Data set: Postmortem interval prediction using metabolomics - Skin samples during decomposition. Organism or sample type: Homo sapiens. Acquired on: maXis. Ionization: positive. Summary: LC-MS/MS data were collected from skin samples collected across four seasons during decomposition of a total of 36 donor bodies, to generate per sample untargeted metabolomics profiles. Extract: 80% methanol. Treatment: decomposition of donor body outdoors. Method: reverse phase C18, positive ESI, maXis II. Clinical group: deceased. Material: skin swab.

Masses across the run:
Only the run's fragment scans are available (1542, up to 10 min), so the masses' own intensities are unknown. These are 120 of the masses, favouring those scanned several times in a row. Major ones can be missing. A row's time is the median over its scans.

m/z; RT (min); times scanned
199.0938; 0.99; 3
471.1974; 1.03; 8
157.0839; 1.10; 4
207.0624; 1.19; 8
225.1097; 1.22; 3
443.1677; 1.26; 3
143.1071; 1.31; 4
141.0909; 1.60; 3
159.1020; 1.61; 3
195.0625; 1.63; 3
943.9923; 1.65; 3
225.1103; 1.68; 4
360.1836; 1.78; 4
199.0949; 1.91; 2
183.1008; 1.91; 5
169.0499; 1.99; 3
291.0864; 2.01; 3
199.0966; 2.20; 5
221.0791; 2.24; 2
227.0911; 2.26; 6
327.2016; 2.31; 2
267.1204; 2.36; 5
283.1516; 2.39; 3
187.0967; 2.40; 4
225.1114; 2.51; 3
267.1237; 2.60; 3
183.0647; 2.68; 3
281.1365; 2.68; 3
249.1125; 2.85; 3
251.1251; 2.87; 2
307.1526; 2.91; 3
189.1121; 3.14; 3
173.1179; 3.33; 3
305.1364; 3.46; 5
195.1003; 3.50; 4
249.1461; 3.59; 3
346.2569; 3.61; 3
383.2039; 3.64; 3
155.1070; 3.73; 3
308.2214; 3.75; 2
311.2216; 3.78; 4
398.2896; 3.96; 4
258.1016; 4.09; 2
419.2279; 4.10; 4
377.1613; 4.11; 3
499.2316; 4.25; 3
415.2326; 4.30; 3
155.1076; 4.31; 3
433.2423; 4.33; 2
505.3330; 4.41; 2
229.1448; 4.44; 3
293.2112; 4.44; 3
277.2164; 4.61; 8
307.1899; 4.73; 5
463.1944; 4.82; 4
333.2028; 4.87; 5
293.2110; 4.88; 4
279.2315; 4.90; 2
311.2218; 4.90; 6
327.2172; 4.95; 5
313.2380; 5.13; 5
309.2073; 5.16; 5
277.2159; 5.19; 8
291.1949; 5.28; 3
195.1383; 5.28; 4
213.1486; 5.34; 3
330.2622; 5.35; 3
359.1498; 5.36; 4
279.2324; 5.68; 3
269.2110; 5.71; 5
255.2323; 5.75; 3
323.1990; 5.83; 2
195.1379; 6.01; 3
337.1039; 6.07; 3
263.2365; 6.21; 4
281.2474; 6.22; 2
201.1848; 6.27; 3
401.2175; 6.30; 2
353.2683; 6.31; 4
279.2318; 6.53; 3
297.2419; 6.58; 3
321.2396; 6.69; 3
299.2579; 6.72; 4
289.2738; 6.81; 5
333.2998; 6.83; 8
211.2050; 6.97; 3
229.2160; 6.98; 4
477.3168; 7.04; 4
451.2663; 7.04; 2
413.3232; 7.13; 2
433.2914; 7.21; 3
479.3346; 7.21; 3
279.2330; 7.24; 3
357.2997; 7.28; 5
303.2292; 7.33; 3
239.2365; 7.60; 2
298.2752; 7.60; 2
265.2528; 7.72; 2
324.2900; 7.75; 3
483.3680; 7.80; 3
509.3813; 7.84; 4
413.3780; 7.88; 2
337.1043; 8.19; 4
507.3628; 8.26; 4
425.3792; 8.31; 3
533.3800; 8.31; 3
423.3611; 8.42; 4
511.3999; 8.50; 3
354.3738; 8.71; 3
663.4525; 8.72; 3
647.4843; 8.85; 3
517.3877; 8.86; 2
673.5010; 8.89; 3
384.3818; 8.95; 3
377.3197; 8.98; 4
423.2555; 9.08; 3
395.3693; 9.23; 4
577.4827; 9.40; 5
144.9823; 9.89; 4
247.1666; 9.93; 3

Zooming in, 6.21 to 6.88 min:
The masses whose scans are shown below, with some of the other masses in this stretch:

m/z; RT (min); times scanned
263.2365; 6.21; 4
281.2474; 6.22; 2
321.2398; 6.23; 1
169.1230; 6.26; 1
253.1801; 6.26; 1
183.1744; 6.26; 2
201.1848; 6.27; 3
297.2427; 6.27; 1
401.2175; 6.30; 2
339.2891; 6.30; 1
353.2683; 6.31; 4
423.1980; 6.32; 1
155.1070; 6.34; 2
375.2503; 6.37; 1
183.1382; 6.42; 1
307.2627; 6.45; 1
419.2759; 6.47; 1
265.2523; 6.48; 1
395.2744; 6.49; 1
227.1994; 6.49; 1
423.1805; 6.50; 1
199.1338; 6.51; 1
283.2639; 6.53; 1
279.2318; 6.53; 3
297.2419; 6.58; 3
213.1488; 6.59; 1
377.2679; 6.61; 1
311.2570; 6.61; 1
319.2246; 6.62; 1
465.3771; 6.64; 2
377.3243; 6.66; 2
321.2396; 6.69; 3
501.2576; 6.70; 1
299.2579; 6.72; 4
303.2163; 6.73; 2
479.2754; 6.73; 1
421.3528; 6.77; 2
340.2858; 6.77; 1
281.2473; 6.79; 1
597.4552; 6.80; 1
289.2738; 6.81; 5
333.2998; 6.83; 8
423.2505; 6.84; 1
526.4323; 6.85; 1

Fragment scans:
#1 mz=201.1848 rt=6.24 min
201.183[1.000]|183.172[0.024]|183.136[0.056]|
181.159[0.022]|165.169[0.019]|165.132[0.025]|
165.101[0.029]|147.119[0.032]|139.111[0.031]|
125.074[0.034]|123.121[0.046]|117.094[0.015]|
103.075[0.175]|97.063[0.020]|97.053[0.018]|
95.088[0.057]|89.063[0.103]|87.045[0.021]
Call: Ion C12H25O2+, likely [M+H]+ of C12H24O2; structure open.

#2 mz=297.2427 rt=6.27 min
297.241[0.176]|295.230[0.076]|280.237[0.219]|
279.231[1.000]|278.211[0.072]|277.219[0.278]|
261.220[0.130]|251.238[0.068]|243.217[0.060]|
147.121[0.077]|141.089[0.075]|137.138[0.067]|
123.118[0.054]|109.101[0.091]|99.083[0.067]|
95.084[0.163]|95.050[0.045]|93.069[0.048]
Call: Ion C18H33O3+, likely [M+H]+ of C18H32O3; structure open. (p = 0.89).
Annotated peaks:
- 93.069 C7H9+
- 95.050 C6H7O+
- 95.084 C7H11+
- 109.101 C8H13+
- 123.118 C9H15+
- 141.089 C8H13O2+
- 251.238 C17H31O+ (loss of CH2O2)
- 261.220 C18H29O+ (loss of 2 H2O)
- 279.231 C18H31O2+ (loss of H2O)
- 297.241 precursor

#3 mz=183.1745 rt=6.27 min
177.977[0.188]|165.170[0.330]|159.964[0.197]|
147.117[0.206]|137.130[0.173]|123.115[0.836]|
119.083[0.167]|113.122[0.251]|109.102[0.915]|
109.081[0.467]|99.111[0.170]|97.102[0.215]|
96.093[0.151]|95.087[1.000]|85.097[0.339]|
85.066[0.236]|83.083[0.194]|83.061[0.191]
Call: Elutes with scan 1, and the two masses fit one molecule, C12H24O2, as [M+H]+ there and [M+H-H2O]+ here. That would make the ion C12H23O+.
Chance of each structure for C12H22O [M+H]+:
- 4% CC1CCC2C(CO)CCCCC12 (in silico)
- 4% 5-tert-butyl-2-methyl-5-propyl-2H-furan, CCCC1(C(C)(C)C)C=CC(C)O1
- 3% [1-methyl-2-(5-methylhex-4-en-2-yl)cyclopropyl]methanol, CC(C)=CCC(C)C1CC1(C)CO
- 89% something else
Annotated peaks:
- 85.066 C5H9O+ (loss of C7H14)
- 95.087 C7H11+ (loss of C5H12O)
- 97.102 C7H13+ (loss of C5H10O)
- 109.102 C8H13+ (loss of C4H10O)
- 123.115 C9H15+ (loss of C3H8O)

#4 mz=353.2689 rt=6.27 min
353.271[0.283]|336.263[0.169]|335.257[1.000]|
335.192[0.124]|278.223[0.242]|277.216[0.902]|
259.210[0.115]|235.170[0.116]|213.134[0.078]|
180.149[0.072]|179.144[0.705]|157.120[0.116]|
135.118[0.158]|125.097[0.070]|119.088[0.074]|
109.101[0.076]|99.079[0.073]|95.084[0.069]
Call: Ion C21H37O4+, likely [M+H]+ of C21H36O4; structure open. (p = 1.00).
Annotated peaks:
- 95.084 C7H11+
- 99.079 C6H11O+
- 109.101 C8H13+
- 125.097 C8H13O+
- 135.118 C10H15+
- 179.144 C12H19O+
- 235.170 C15H23O2+
- 277.216 C18H29O2+ (loss of C3H8O2)
- 335.257 C21H35O3+ (loss of H2O)
- 353.271 precursor

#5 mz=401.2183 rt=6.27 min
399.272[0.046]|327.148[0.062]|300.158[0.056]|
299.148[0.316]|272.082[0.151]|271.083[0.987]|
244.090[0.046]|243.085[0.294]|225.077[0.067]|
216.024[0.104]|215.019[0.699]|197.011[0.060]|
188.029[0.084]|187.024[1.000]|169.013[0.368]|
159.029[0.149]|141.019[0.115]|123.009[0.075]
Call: Ion C20H33O8+, likely [M+H]+ of C20H32O8; structure open. (p = 0.98).
Annotated peaks:
- 141.019 C6H5O4+
- 159.029 C6H7O5+
- 169.013 C7H5O5+
- 187.024 C7H7O6+
- 215.019 C8H7O7+
- 225.077 C11H13O5+
- 243.085 C11H15O6+
- 271.083 C12H15O7+
- 299.148 C15H23O6+

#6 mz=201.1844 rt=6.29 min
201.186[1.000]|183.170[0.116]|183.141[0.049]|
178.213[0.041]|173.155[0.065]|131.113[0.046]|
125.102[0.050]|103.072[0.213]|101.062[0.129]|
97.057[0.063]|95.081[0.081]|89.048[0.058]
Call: Ion formula probably C12H25O2+.

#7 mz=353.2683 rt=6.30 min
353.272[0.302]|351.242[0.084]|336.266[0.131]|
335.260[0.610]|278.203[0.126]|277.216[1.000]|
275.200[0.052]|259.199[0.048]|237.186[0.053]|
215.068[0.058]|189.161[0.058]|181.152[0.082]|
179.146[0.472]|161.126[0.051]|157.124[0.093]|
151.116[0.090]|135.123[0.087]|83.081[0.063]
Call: Ion formula probably C21H37O4+. (p = 0.87).
Annotated peaks:
- 237.186 C15H25O2+
- 275.200 C18H27O2+
- 277.216 C18H29O2+ (loss of C3H8O2)
- 335.260 C21H35O3+ (loss of H2O)
- 353.272 precursor

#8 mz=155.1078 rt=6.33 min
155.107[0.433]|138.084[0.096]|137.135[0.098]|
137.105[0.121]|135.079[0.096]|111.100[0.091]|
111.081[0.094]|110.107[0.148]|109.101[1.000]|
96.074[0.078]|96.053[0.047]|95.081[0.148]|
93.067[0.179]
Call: Ion formula C9H15O2+; adduct and structure open. This scan alone may not settle the call. (p = 0.93).
Annotated peaks:
- 109.101 C8H13+ (loss of CH2O2)
- 111.081 C7H11O+ (loss of C2H4O)
- 155.107 precursor

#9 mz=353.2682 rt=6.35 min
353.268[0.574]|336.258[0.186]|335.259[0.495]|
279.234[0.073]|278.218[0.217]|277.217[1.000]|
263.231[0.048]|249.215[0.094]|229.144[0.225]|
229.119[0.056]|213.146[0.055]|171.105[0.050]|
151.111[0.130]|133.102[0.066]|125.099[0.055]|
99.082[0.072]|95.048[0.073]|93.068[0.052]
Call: Ion formula probably C21H37O4+. (p = 0.85).
Annotated peaks:
- 95.048 C6H7O+
- 99.082 C6H11O+
- 133.102 C10H13+
- 151.111 C10H15O+
- 229.144 C12H21O4+
- 277.217 C18H29O2+ (loss of C3H8O2)
- 279.234 C18H31O2+ (loss of C3H6O2)
- 335.259 C21H35O3+ (loss of H2O)
- 353.268 precursor

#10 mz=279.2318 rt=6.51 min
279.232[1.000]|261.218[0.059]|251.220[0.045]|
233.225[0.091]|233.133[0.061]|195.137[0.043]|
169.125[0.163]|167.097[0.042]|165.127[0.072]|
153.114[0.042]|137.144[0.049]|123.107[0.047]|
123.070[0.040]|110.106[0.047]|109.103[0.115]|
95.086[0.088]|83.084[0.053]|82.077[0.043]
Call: Ion formula probably C18H31O2+.

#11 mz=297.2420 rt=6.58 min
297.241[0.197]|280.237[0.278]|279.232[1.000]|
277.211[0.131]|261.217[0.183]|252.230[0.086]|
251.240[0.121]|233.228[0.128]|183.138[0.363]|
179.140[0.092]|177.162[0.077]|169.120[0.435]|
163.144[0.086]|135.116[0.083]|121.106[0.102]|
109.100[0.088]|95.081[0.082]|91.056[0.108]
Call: Ion formula C18H33O3+; adduct and structure open. (p = 0.98).
Annotated peaks:
- 109.100 C8H13+
- 135.116 C10H15+
- 183.138 C11H19O2+
- 233.228 C17H29+ (loss of CH2O2 + H2O)
- 279.232 C18H31O2+ (loss of H2O)

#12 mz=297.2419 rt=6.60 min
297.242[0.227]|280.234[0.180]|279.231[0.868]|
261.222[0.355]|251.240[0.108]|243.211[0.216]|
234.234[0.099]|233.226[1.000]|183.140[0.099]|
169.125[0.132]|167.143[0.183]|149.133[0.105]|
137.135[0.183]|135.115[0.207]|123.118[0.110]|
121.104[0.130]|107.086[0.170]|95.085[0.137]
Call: Ion formula C18H33O3+; adduct and structure open. (p = 1.00).
Annotated peaks:
- 95.085 C7H11+
- 107.086 C8H11+
- 123.118 C9H15+
- 135.115 C10H15+
- 149.133 C11H17+
- 167.143 C11H19O+
- 233.226 C17H29+ (loss of CH2O2 + H2O)
- 243.211 C18H27+ (loss of 3 H2O)
- 261.222 C18H29O+ (loss of 2 H2O)
- 279.231 C18H31O2+ (loss of H2O)
- 297.242 precursor

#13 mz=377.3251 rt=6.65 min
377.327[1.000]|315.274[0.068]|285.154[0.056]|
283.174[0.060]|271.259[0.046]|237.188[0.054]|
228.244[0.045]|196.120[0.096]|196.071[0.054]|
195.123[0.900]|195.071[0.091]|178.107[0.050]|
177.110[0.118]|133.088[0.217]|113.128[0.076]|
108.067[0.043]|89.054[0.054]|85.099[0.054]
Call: Ion C21H45O5+, likely [M+H]+ of C21H44O5; structure open. (p = 0.87).
Chance of each structure for C21H44O5 [M+H]+:
- 38% 2-[2-[2-(2-tridecoxyethoxy)ethoxy]ethoxy]ethanol, CCCCCCCCCCCCCOCCOCCOCCOCCO
- 4% 2-[2-[2-(2-tridecan-5-yloxyethoxy)ethoxy]ethoxy]ethanol, CCCCCCCCC(CCCC)OCCOCCOCCOCCO
- 4% 2-[2-[2-(2-tridecan-6-yloxyethoxy)ethoxy]ethoxy]ethanol, CCCCCCCC(CCCCC)OCCOCCOCCOCCO
- 3% 2-[2-[2-(2-tridecan-7-yloxyethoxy)ethoxy]ethoxy]ethanol, CCCCCCC(CCCCCC)OCCOCCOCCOCCO
- 51% something else
Annotated peaks:
- 195.123 C8H19O5+
- 377.327 precursor

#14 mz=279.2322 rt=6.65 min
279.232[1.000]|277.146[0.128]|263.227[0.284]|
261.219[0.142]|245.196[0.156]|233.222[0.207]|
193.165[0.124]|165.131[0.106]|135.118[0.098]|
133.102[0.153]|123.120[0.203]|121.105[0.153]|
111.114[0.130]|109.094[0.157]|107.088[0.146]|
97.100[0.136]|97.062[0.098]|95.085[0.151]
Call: Ion formula probably C18H31O2+. Much of the strong signal is not assigned to this ion.

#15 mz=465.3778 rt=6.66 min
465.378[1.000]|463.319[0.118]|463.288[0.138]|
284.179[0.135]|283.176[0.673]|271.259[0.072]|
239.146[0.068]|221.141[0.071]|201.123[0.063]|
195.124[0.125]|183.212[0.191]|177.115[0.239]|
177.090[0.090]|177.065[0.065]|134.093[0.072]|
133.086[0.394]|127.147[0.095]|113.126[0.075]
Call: Ion formula probably C25H53O7+. (p = 0.80).
Chance of each structure for C25H52O7 [M+H]+:
- 19% CCCCCCCCCCCCCOCCOCCOCCOCCOCCOCCO
- 8% CCCCCCCCC(CCCC)OCCOCCOCCOCCOCCOCCO
- 7% CCCCCCCC(CCCCC)OCCOCCOCCOCCOCCOCCO
- 6% CCCCCCCOCCOCCOCCOCCOCCOCCOCCCCCC
- 5% CCCCCCCCOCCOCCOCCOCCOCCOCCOCCCCC
- 55% something else
Annotated peaks:
- 127.147 C9H19+
- 177.090 C11H13O2+
- 183.212 C13H27+
- 195.124 C8H19O5+
- 239.146 C10H23O6+
- 283.176 C12H27O7+
- 465.378 precursor

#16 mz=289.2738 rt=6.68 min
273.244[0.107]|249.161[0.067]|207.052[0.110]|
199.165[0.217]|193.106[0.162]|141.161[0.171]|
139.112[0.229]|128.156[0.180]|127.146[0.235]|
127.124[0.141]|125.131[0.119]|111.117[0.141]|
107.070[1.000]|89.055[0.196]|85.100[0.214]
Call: By mass alone: 107.070 C4H11O3+, 85.100 C6H13+. Formula candidates: C17H37O3+, score 0.31. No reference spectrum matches.

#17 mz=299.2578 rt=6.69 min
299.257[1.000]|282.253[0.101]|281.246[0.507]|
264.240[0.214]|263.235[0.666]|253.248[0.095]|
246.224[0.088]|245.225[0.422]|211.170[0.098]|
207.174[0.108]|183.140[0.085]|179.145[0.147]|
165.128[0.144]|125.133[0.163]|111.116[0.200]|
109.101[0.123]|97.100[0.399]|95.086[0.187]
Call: Ion formula C18H35O3+; adduct and structure open. (p = 1.00).
Annotated peaks:
- 95.086 C7H11+
- 97.100 C7H13+
- 109.101 C8H13+
- 111.116 C8H15+
- 125.133 C9H17+
- 183.140 C11H19O2+
- 211.170 C13H23O2+ (loss of C5H12O)
- 245.225 C18H29+ (loss of 3 H2O)
- 263.235 C18H31O+ (loss of 2 H2O)
- 281.246 C18H33O2+ (loss of H2O)
- 299.257 precursor

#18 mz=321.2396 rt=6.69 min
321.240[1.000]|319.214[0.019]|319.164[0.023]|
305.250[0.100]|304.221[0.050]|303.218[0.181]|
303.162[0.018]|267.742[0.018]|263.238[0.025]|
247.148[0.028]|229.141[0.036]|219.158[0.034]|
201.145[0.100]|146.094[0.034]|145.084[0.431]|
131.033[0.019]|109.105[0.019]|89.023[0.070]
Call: Ion formula probably C18H34NaO3+. This ion alone may not settle the call.

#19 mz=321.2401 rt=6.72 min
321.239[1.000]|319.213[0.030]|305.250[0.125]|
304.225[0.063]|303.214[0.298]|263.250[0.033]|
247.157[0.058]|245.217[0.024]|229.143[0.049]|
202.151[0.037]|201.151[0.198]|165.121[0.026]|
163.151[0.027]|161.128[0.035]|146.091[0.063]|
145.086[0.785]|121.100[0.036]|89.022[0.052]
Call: Ion formula probably C18H34NaO3+. This ion alone may not settle the call. (p = 0.77).
Annotated peaks:
- 89.022 C3H5O3+
- 145.086 C7H13O3+
- 321.239 precursor

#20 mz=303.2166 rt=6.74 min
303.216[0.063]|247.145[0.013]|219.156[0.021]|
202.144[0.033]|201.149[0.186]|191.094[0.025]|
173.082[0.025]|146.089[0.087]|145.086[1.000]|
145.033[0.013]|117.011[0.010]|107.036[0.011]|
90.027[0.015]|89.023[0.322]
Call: Ion C16H31O5+, likely [M+H]+ of C16H30O5; structure open. (p = 0.99).
Chance of each structure for C16H30O5 [M+H]+:
- 50% dibutyl 2-butoxybutanedioate, CCCCOC(=O)CC(OCCCC)C(=O)OCCCC
- 15% bis(2-methylpropyl) 2-(2-methylpropoxy)butanedioate, CC(C)COC(=O)CC(OCC(C)C)C(=O)OCC(C)C
- 35% something else
Annotated peaks:
- 89.023 C3H5O3+
- 145.086 C7H13O3+
- 201.149 C11H21O3+
- 303.216 precursor

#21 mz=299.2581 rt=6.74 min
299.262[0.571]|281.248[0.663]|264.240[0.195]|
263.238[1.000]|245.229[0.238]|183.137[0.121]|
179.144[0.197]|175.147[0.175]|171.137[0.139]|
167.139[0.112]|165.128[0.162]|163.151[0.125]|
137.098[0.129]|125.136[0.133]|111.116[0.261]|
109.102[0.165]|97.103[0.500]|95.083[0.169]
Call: Ion formula C18H35O3+; adduct and structure open. (p = 1.00).
Annotated peaks:
- 97.103 C7H13+
- 109.102 C8H13+
- 111.116 C8H15+
- 137.098 C9H13O+
- 171.137 C10H19O2+
- 183.137 C11H19O2+
- 245.229 C18H29+ (loss of 3 H2O)
- 263.238 C18H31O+ (loss of 2 H2O)
- 281.248 C18H33O2+ (loss of H2O)
- 299.262 precursor

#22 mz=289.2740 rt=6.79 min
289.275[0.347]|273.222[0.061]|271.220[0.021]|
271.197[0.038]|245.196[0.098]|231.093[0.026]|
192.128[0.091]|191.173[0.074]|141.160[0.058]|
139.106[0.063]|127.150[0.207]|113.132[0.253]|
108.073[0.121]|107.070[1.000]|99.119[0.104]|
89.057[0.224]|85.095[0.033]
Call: Ion C17H37O3+, likely [M+H]+ of C17H36O3; structure open. This scan alone may not settle the call. (p = 0.89).
Chance of each structure for C17H36O3 [M+H]+:
- 10% 2-(2-tridecoxyethoxy)ethanol, CCCCCCCCCCCCCOCCOCCO
- 90% something else
Annotated peaks:
- 107.070 C4H11O3+
- 113.132 C8H17+
- 289.275 precursor

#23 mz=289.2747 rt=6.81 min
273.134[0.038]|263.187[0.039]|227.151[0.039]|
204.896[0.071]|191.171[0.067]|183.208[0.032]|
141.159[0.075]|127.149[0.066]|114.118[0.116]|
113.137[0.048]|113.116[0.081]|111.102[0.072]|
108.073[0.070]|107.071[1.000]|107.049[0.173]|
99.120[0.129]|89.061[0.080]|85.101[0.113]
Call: Ion C17H37O3+, likely [M+H]+ of C17H36O3; structure open. This scan alone may not settle the call. (p = 0.89).
Chance of each structure for C17H36O3 [M+H]+:
- 10% 2-(2-tridecoxyethoxy)ethanol, CCCCCCCCCCCCCOCCOCCO
- 90% something else
Annotated peaks:
- 85.101 C6H13+
- 107.071 C4H11O3+
- 127.149 C9H19+

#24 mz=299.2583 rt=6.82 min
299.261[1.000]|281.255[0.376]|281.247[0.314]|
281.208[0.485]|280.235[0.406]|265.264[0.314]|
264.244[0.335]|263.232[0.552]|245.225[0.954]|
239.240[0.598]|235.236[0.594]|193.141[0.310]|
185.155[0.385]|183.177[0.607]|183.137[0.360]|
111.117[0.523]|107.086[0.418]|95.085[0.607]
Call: Ion formula probably C18H35O3+. Much of the strong signal is not assigned to this ion.

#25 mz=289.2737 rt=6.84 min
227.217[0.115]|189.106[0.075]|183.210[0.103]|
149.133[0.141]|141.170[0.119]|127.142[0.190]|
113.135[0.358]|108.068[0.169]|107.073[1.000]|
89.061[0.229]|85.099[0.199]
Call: Ion formula C17H37O3+; adduct and structure open. This scan alone may not settle the call. Much of the strong signal is not assigned to this ion.

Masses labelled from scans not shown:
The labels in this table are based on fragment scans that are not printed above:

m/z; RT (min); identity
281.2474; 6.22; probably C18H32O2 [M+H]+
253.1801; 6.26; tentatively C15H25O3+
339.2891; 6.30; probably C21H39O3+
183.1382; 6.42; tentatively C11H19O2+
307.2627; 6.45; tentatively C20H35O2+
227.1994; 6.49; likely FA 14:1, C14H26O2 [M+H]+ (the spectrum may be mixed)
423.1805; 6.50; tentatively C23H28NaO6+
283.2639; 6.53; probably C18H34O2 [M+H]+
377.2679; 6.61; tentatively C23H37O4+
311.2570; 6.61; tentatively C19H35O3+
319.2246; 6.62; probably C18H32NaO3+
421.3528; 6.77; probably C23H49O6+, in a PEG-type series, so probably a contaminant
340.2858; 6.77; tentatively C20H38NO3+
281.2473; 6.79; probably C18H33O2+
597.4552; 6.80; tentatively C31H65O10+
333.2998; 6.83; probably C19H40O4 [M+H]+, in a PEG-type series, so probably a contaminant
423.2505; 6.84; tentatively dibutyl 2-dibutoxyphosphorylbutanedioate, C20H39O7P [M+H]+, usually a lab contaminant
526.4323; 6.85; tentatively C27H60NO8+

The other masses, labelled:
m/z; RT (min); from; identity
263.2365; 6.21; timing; probably [M+H-H2O]+ of the molecule that gives 281.2474 (C18H32O2)
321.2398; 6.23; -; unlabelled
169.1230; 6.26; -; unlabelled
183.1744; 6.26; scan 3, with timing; probably [M+H-H2O]+ of the molecule that gives 201.1848 (C12H24O2)
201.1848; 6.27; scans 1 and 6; probably C12H24O2 [M+H]+
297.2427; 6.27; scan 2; probably C18H32O3 [M+H]+
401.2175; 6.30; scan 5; probably C20H32O8 [M+H]+
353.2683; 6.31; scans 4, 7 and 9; probably C21H36O4 [M+H]+
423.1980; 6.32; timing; probably [M+Na]+ of the molecule that gives 401.2175 (C20H32O8)
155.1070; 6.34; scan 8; probably C9H15O2+
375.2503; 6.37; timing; probably [M+Na]+ of the molecule that gives 353.2683 (C21H36O4)
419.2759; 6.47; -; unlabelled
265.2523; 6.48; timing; probably [M+H-H2O]+ of the molecule that gives 283.2639 (C18H34O2)
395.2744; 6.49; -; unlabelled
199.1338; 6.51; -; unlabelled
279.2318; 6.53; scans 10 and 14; tentatively C18H31O2+
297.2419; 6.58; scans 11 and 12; C18H33O3+
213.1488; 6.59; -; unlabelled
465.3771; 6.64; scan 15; tentatively C25H53O7+, in a PEG-type series, so probably a contaminant
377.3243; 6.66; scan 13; probably C21H44O5 [M+H]+, in a PEG-type series, so probably a contaminant
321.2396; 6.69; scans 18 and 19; tentatively C18H34NaO3+
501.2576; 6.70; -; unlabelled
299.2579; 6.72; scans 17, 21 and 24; C18H35O3+
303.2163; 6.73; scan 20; probably C16H30O5 [M+H]+
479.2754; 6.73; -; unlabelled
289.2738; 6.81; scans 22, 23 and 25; probably C17H36O3 [M+H]+, in a PEG-type series, so probably a contaminant

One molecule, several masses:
- At 6.22 min, 2 masses probably come from one molecule, C18H32O2: 281.2474 [M+H]+ and 263.2365 [M+H-H2O]+.
- At 6.27 min, 2 masses probably come from one molecule, C12H24O2: 201.1848 [M+H]+ and 183.1744 [M+H-H2O]+.
- At 6.30 min, 2 masses probably come from one molecule, C20H32O8: 401.2175 [M+H]+ and 423.1980 [M+Na]+.
- At 6.31 min, 2 masses probably come from one molecule, C21H36O4: 353.2683 [M+H]+ and 375.2503 [M+Na]+.
- At 6.53 min, 2 masses probably come from one molecule, C18H34O2: 283.2639 [M+H]+ and 265.2523 [M+H-H2O]+.